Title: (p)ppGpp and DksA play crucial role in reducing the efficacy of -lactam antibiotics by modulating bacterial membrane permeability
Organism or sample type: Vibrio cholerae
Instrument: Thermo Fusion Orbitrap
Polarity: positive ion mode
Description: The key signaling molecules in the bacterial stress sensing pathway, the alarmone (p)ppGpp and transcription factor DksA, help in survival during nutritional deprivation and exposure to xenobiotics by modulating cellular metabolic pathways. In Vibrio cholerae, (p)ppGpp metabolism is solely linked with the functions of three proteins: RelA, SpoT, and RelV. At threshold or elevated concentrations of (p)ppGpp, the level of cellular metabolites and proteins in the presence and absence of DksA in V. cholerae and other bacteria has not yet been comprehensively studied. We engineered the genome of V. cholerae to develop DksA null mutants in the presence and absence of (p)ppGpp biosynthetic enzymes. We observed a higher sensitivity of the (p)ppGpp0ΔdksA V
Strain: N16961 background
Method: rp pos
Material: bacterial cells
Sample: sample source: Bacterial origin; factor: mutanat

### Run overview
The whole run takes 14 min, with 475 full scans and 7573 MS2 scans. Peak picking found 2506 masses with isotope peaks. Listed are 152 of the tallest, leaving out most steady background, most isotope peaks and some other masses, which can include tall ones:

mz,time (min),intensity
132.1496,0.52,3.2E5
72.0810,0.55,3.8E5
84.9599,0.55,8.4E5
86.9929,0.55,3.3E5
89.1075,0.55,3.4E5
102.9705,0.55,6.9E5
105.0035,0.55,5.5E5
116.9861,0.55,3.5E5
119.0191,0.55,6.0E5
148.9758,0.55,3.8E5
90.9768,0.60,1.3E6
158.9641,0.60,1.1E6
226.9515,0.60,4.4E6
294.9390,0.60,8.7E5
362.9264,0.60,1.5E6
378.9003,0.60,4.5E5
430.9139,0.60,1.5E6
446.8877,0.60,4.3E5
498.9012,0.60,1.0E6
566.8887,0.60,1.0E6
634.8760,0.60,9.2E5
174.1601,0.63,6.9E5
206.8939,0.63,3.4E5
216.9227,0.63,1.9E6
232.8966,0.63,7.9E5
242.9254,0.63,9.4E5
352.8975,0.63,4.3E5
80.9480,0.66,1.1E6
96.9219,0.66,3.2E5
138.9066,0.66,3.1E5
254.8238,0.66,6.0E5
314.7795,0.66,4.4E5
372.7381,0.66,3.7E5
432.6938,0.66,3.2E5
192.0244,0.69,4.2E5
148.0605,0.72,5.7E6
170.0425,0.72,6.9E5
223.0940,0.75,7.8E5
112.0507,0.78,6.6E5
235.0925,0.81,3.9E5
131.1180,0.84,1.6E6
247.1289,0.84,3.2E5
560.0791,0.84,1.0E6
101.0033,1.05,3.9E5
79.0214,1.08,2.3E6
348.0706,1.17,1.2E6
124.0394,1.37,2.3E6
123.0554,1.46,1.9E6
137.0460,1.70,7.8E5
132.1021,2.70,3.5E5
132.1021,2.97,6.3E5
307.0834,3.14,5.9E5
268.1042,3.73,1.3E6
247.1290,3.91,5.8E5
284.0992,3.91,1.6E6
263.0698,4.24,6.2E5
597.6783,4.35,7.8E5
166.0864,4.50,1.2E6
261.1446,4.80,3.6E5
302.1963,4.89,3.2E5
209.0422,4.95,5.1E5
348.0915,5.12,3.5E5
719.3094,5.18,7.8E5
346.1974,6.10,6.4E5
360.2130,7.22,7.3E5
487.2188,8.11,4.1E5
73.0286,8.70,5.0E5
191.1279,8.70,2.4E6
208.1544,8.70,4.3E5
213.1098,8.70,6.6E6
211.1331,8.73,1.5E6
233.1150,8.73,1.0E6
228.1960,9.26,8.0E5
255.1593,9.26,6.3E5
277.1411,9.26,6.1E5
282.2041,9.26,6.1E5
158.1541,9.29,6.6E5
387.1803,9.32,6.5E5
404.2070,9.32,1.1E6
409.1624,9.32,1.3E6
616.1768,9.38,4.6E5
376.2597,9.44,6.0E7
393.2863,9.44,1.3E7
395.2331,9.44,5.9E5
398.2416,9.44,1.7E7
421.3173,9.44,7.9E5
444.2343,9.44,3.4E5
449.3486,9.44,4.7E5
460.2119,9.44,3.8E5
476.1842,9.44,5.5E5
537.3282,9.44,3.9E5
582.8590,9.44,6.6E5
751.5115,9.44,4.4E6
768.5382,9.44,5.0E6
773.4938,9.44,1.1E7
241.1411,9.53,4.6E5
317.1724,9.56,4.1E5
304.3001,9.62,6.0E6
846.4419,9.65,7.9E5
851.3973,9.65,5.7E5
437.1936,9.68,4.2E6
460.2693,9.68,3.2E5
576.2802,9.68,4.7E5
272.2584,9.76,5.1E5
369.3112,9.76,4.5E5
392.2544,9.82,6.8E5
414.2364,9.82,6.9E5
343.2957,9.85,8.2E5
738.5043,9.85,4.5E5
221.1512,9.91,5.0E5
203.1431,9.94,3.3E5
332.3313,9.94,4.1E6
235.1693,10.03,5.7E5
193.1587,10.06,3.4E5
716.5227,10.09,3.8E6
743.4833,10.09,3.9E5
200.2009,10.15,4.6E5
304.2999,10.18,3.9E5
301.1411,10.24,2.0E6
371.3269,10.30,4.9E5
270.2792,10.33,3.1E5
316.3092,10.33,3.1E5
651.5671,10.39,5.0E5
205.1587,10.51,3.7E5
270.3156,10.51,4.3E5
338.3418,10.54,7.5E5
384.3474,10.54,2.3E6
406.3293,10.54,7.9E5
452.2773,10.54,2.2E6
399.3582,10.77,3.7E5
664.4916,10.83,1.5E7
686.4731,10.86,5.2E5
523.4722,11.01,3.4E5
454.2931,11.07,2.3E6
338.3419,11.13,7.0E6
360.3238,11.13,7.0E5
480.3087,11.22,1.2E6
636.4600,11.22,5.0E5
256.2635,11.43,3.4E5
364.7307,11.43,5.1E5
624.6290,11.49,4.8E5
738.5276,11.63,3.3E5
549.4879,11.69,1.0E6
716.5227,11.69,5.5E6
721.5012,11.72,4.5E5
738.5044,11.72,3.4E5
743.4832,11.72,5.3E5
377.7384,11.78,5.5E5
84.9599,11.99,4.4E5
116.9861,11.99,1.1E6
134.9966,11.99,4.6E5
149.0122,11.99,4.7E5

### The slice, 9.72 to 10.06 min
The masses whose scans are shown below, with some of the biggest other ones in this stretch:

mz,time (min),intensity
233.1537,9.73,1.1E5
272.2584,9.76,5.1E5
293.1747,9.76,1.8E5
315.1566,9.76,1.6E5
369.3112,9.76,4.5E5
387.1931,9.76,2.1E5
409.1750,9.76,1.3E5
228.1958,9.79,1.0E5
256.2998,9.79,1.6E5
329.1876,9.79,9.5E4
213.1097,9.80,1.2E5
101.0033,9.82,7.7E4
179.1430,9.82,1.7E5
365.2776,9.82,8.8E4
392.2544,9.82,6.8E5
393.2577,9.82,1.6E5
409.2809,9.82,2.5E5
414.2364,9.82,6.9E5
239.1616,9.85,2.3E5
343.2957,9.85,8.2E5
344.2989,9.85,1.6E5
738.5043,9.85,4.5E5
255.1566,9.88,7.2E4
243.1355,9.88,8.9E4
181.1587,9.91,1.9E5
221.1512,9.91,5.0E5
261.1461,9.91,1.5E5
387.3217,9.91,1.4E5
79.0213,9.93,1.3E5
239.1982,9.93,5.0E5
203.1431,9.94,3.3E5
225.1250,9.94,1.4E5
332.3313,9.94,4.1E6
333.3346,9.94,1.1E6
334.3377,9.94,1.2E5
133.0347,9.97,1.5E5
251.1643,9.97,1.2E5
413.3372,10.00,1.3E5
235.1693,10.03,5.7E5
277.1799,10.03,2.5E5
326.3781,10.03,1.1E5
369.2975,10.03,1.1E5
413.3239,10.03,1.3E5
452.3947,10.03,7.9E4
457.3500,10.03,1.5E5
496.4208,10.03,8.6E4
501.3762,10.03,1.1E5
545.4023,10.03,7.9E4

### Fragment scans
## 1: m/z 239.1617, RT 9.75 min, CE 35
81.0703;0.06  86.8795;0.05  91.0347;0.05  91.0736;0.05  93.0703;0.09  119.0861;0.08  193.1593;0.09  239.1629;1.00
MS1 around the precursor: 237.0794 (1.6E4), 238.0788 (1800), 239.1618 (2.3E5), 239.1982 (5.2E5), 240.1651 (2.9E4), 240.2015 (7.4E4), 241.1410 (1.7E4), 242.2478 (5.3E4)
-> [M+Na]+ of C12H24O3; a weak lead is 3-hydroxylauric acid, CCCCCCCCCC(O)CC(=O)O or something close to it. The spectrum may be mixed.

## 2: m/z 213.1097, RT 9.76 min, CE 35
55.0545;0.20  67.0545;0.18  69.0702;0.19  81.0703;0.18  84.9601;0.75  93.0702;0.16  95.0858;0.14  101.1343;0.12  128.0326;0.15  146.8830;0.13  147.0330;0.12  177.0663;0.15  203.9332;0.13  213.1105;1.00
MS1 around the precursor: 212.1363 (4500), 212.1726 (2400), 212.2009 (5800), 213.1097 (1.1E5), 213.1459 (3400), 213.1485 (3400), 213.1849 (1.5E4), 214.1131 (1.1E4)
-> The ion is C9H18NaO4+. Another ion of the same compound would help confirm this.

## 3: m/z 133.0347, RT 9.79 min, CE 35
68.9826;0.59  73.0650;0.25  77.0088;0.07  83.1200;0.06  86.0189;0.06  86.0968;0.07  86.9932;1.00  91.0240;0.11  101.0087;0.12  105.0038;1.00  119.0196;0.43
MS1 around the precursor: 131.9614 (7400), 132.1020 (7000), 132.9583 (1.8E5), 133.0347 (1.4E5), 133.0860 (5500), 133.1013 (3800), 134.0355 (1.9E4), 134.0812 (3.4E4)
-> Likely magnesium adduct ion: MgC3H9O4+. Estimated probability 0.97. The spectrum may be mixed.

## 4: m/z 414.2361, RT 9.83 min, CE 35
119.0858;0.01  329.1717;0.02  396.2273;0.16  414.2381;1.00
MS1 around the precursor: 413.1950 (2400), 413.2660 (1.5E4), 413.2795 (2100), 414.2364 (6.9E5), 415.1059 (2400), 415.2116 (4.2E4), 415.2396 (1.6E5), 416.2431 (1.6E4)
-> Neutral losses: H2O to 396.2273. Likely formula C21H33N3O4 ([M+Na]+, ion C21H33N3NaO4+). Another ion of the same compound would help confirm this. Estimated probability 0.70.

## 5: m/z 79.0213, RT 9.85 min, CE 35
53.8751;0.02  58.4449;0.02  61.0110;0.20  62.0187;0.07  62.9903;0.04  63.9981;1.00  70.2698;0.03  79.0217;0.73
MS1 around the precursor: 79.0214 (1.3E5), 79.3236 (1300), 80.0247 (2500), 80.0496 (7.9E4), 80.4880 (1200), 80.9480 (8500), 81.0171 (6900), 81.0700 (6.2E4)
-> Neutral losses: H2O to 61.0110. C2H6OS, seen as [M+H]+; assigned to Dimethyl sulfoxide, C[S+](C)[O-]. Estimated probability 0.90.
Ranked candidates for C2H6OS [M+H]+: 90% Dimethyl sulfoxide, C[S+](C)[O-]; 10% something else

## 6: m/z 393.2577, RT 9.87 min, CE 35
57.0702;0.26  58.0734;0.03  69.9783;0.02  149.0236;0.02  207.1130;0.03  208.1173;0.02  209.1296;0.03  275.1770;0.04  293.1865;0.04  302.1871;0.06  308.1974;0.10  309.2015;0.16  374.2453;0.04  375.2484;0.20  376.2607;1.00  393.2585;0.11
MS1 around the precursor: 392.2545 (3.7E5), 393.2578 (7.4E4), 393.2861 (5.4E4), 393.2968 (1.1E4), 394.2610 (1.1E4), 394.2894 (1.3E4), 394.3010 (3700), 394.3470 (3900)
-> Neutral losses: H2O to 375.2484. Tentative composition C21H34N3O4+. The selected precursor is its M+1 isotope peak.

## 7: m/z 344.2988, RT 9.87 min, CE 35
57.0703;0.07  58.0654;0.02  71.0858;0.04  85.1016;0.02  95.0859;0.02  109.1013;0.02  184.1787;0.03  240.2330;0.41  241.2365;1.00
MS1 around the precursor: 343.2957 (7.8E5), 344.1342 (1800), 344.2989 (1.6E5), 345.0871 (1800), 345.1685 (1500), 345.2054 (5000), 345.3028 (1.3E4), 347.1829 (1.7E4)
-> The ion is C19H39N2O3+. The selected precursor is its M+1 isotope peak.

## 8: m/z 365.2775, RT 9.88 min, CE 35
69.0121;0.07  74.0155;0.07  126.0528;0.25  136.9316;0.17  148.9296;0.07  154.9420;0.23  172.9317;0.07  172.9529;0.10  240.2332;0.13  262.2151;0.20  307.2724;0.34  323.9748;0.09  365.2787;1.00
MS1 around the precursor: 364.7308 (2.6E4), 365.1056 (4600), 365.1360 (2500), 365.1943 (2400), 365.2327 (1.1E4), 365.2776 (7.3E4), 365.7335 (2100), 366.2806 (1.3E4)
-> [M+Na]+ of C19H38N2O3; probably Lauramidopropyl betaine, CCCCCCCCCCCC(=O)NCCC[N+](C)(C)CC(=O)[O-] or a near isomer. Estimated probability 0.89. Class: Carboxylic acids and derivatives.

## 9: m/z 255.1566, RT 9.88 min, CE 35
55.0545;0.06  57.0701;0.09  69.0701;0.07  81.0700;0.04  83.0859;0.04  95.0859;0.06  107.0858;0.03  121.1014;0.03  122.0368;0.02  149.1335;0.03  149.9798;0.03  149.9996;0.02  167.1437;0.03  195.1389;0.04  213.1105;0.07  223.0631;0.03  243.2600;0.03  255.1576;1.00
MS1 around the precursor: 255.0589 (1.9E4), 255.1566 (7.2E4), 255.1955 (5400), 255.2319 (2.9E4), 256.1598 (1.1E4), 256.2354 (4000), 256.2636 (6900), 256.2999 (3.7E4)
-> Neutral losses: C3H6 to 213.1105. Tentative composition C12H24NaO4+. Another ion of the same compound would help confirm this. Estimated probability 0.82.

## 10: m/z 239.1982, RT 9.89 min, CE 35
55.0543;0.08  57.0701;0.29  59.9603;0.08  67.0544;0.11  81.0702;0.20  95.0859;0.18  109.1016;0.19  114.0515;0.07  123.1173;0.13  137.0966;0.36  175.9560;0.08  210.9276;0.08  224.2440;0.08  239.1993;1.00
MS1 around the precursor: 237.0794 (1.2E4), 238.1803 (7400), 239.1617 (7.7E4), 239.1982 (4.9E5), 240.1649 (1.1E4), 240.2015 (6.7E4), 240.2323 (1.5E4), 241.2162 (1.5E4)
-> Small ions: 57.0701 C4H9+. No formula scored well. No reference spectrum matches.

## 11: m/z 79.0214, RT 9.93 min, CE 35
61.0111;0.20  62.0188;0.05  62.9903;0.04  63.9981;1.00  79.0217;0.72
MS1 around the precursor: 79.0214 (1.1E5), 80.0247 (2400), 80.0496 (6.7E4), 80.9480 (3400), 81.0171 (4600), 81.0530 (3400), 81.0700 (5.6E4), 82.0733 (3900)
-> Neutral losses: H2O to 61.0111. C2H6OS, seen as [M+H]+; assigned to Dimethyl sulfoxide, C[S+](C)[O-]. Estimated probability 0.90.
Ranked candidates for C2H6OS [M+H]+: 90% Dimethyl sulfoxide, C[S+](C)[O-]; 10% something else

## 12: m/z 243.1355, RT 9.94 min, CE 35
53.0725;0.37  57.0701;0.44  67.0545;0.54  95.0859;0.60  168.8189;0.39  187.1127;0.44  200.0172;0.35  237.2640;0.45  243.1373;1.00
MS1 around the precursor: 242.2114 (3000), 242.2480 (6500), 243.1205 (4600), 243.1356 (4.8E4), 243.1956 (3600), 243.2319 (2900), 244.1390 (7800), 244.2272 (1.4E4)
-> Likely formula C14H20O2 ([M+Na]+, ion C14H20NaO2+). Another ion of the same compound would help confirm this. Estimated probability 0.87.

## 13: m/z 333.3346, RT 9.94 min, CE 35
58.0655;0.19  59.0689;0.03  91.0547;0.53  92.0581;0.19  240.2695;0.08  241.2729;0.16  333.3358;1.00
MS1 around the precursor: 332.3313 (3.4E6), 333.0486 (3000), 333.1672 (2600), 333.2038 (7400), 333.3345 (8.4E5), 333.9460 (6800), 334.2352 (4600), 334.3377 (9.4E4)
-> [M]+ of C23H42N; probably Benzyl-dimethyl-tetradecylammonium, CCCCCCCCCCCCCC[N+](C)(C)Cc1ccccc1 or a near isomer. The selected precursor is its M+1 isotope peak. Estimated probability 0.87.

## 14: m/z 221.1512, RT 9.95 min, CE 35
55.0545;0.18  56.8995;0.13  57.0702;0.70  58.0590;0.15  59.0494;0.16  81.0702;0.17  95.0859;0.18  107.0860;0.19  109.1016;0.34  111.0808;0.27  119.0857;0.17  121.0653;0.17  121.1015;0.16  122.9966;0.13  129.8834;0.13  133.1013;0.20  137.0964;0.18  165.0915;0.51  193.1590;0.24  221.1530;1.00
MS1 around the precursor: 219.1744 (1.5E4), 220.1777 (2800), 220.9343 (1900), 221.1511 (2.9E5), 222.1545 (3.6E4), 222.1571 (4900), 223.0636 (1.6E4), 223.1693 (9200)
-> The ion is C12H22NaO2+. Another ion of the same compound would help confirm this. Estimated probability 0.98.

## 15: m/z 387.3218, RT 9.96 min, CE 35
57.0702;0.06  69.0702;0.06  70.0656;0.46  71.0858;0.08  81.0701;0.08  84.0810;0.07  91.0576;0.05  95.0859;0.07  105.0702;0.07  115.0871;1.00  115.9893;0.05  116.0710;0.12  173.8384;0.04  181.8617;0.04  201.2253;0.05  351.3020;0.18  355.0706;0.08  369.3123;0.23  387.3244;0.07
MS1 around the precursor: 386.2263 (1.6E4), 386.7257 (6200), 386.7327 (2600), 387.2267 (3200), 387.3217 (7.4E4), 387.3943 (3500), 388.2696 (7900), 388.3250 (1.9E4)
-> Neutral losses: H2O to 369.3123, 2 H2O to 351.3020. [M+H]+ of C21H42N2O4; a weak lead is 3-hydroxyhexadecanoyl ornithine, CCCCCCCCCCCCCC(O)CC(=O)NC(CCCN)C(=O)O or something close to it. Estimated probability 0.54. Class: Carboxylic acids and derivatives.

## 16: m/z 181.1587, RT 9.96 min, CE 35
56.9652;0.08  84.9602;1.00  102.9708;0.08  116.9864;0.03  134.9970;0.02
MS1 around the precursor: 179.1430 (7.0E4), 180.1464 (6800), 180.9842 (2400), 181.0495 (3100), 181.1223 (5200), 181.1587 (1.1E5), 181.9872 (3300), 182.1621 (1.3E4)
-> The ion is C12H21O+. Another ion of the same compound would help confirm this. Some main peaks are unassigned, so the spectrum may be mixed.

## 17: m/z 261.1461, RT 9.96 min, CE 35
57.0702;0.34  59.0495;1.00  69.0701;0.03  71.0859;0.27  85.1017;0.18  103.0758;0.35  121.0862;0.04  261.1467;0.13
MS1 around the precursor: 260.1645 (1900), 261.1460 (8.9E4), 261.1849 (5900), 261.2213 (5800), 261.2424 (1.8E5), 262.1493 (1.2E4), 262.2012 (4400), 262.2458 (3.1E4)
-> Fragments: 103.0758 C5H11O2+, 59.0495 C3H7O+, 57.0702 C4H9+. Likely formula C11H20N2O5 ([M+H]+, ion C11H21N2O5+). Estimated probability 0.85. Class: Carboxylic acids and derivatives. The spectrum may be mixed.
Ranked candidates for C11H20N2O5 [M+H]+: 15% Isoleucylglutamate, CCC(C)C(N)C(=O)NC(CCC(=O)O)C(=O)O; 14% Leu-Glu, CC(C)CC(N)C(=O)NC(CCC(=O)O)C(=O)O; 71% something else

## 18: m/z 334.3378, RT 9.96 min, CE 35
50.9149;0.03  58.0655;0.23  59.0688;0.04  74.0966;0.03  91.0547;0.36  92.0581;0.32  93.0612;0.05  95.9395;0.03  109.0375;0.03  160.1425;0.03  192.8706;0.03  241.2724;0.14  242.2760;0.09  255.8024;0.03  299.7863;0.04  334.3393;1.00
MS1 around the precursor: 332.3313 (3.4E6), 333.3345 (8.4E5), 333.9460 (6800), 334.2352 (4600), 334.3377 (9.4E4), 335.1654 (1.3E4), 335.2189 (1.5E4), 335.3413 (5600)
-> Small ions: 91.0547 C7H7+, 74.0966 C4H12N+, 58.0655 C3H8N+. Commonly read as 91.0547 (benzyl or tropylium), though other structures fit. No formula scored well. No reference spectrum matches.

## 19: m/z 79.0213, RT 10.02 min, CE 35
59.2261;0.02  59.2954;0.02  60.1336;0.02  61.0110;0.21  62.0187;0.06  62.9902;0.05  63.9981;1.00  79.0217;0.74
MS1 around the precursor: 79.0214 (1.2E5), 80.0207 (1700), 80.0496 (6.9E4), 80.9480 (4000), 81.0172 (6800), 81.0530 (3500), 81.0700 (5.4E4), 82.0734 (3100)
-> Neutral losses: H2O to 61.0110. Fragments: 62.9902 CH3OS+, 61.0110 C2H5S+. C2H6OS, seen as [M+H]+; assigned to Dimethyl sulfoxide, C[S+](C)[O-]. Estimated probability 0.90.
Ranked candidates for C2H6OS [M+H]+: 90% Dimethyl sulfoxide, C[S+](C)[O-]; 10% something else

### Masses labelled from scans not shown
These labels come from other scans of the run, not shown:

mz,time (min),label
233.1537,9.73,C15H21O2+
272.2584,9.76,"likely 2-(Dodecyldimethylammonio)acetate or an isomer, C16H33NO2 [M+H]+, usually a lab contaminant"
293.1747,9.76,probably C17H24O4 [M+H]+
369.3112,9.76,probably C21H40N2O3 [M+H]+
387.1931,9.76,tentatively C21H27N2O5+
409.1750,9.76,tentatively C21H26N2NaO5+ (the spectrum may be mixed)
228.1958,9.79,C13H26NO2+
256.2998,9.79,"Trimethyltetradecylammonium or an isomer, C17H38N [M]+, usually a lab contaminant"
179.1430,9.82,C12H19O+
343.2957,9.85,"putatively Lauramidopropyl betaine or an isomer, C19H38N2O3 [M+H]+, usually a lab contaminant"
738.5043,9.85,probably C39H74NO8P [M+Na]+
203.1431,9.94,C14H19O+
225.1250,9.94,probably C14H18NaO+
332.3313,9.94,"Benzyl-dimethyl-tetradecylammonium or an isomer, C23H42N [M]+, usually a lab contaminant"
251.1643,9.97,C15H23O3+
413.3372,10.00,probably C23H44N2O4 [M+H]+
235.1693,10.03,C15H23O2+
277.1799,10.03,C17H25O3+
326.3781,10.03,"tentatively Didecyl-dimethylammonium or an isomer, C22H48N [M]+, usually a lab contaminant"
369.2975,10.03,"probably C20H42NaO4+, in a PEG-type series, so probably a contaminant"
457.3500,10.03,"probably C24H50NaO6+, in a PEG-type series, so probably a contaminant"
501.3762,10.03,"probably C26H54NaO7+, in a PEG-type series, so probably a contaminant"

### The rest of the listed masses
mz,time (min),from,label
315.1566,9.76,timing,probably [M+Na]+ of the molecule that gives 293.1747 (C17H24O4)
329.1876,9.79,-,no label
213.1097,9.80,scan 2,probably C9H18NaO4+
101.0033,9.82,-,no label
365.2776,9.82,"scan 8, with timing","probably [M+Na]+ of the molecule that gives 343.2957 (putatively Lauramidopropyl betaine or an isomer), usually a lab contaminant"
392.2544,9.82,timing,probably [M+H]+ of the molecule that gives 414.2364 (C21H33N3O4)
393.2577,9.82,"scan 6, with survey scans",probably an isotope peak of 392.2544
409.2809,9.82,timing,probably [M+NH4]+ of the molecule that gives 414.2364 (C21H33N3O4)
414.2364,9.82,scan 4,probably C21H33N3O4 [M+Na]+
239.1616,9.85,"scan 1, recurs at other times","tentatively 3-hydroxylauric acid or an isomer, C12H24O3 [M+Na]+ (the spectrum may be mixed) (perhaps background, or a peak's tail)"
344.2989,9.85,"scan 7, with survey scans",probably an isotope peak of 343.2957
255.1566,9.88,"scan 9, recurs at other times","tentatively C12H24NaO4+ (perhaps background, or a peak's tail)"
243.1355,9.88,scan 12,probably C14H20O2 [M+Na]+
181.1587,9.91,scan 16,probably C12H21O+ (the spectrum may be mixed)
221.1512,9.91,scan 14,probably C12H22NaO2+
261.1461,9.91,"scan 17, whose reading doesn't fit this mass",no label
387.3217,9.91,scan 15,"tentatively 3-hydroxyhexadecanoyl ornithine or an isomer, C21H42N2O4 [M+H]+"
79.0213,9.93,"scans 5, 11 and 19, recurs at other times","Dimethyl sulfoxide, C2H6OS [M+H]+, usually a lab contaminant (perhaps background, or a peak's tail)"
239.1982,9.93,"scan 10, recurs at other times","no label (perhaps background, or a peak's tail)"
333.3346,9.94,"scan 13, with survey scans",probably an isotope peak of 332.3313
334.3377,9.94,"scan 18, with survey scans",probably an isotope peak of 332.3313
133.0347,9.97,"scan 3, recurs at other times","probably a magnesium adduct ion (perhaps background, or a peak's tail)"
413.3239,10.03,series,"probably a PEG-type polymer or detergent, in a series 44.026 Da apart in neutral mass"
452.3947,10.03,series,"probably a PEG-type polymer or detergent, in a series 44.026 Da apart in neutral mass"
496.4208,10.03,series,"probably a PEG-type polymer or detergent, in a series 44.026 Da apart in neutral mass"
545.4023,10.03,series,"probably a PEG-type polymer or detergent, in a series 44.026 Da apart in neutral mass"

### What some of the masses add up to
- At 9.76 min, 2 masses probably come from one molecule, C17H24O4: 293.1747 [M+H]+ and 315.1566 [M+Na]+.
- At 9.82 min, 3 masses probably come from one molecule, C21H33N3O4: 414.2364 [M+Na]+, 392.2544 [M+H]+ and 409.2809 [M+NH4]+.
- At 9.85 min, 2 masses probably come from one molecule, putatively Lauramidopropyl betaine or an isomer (C19H38N2O3), usually a lab contaminant: 343.2957 [M+H]+ and 365.2776 [M+Na]+.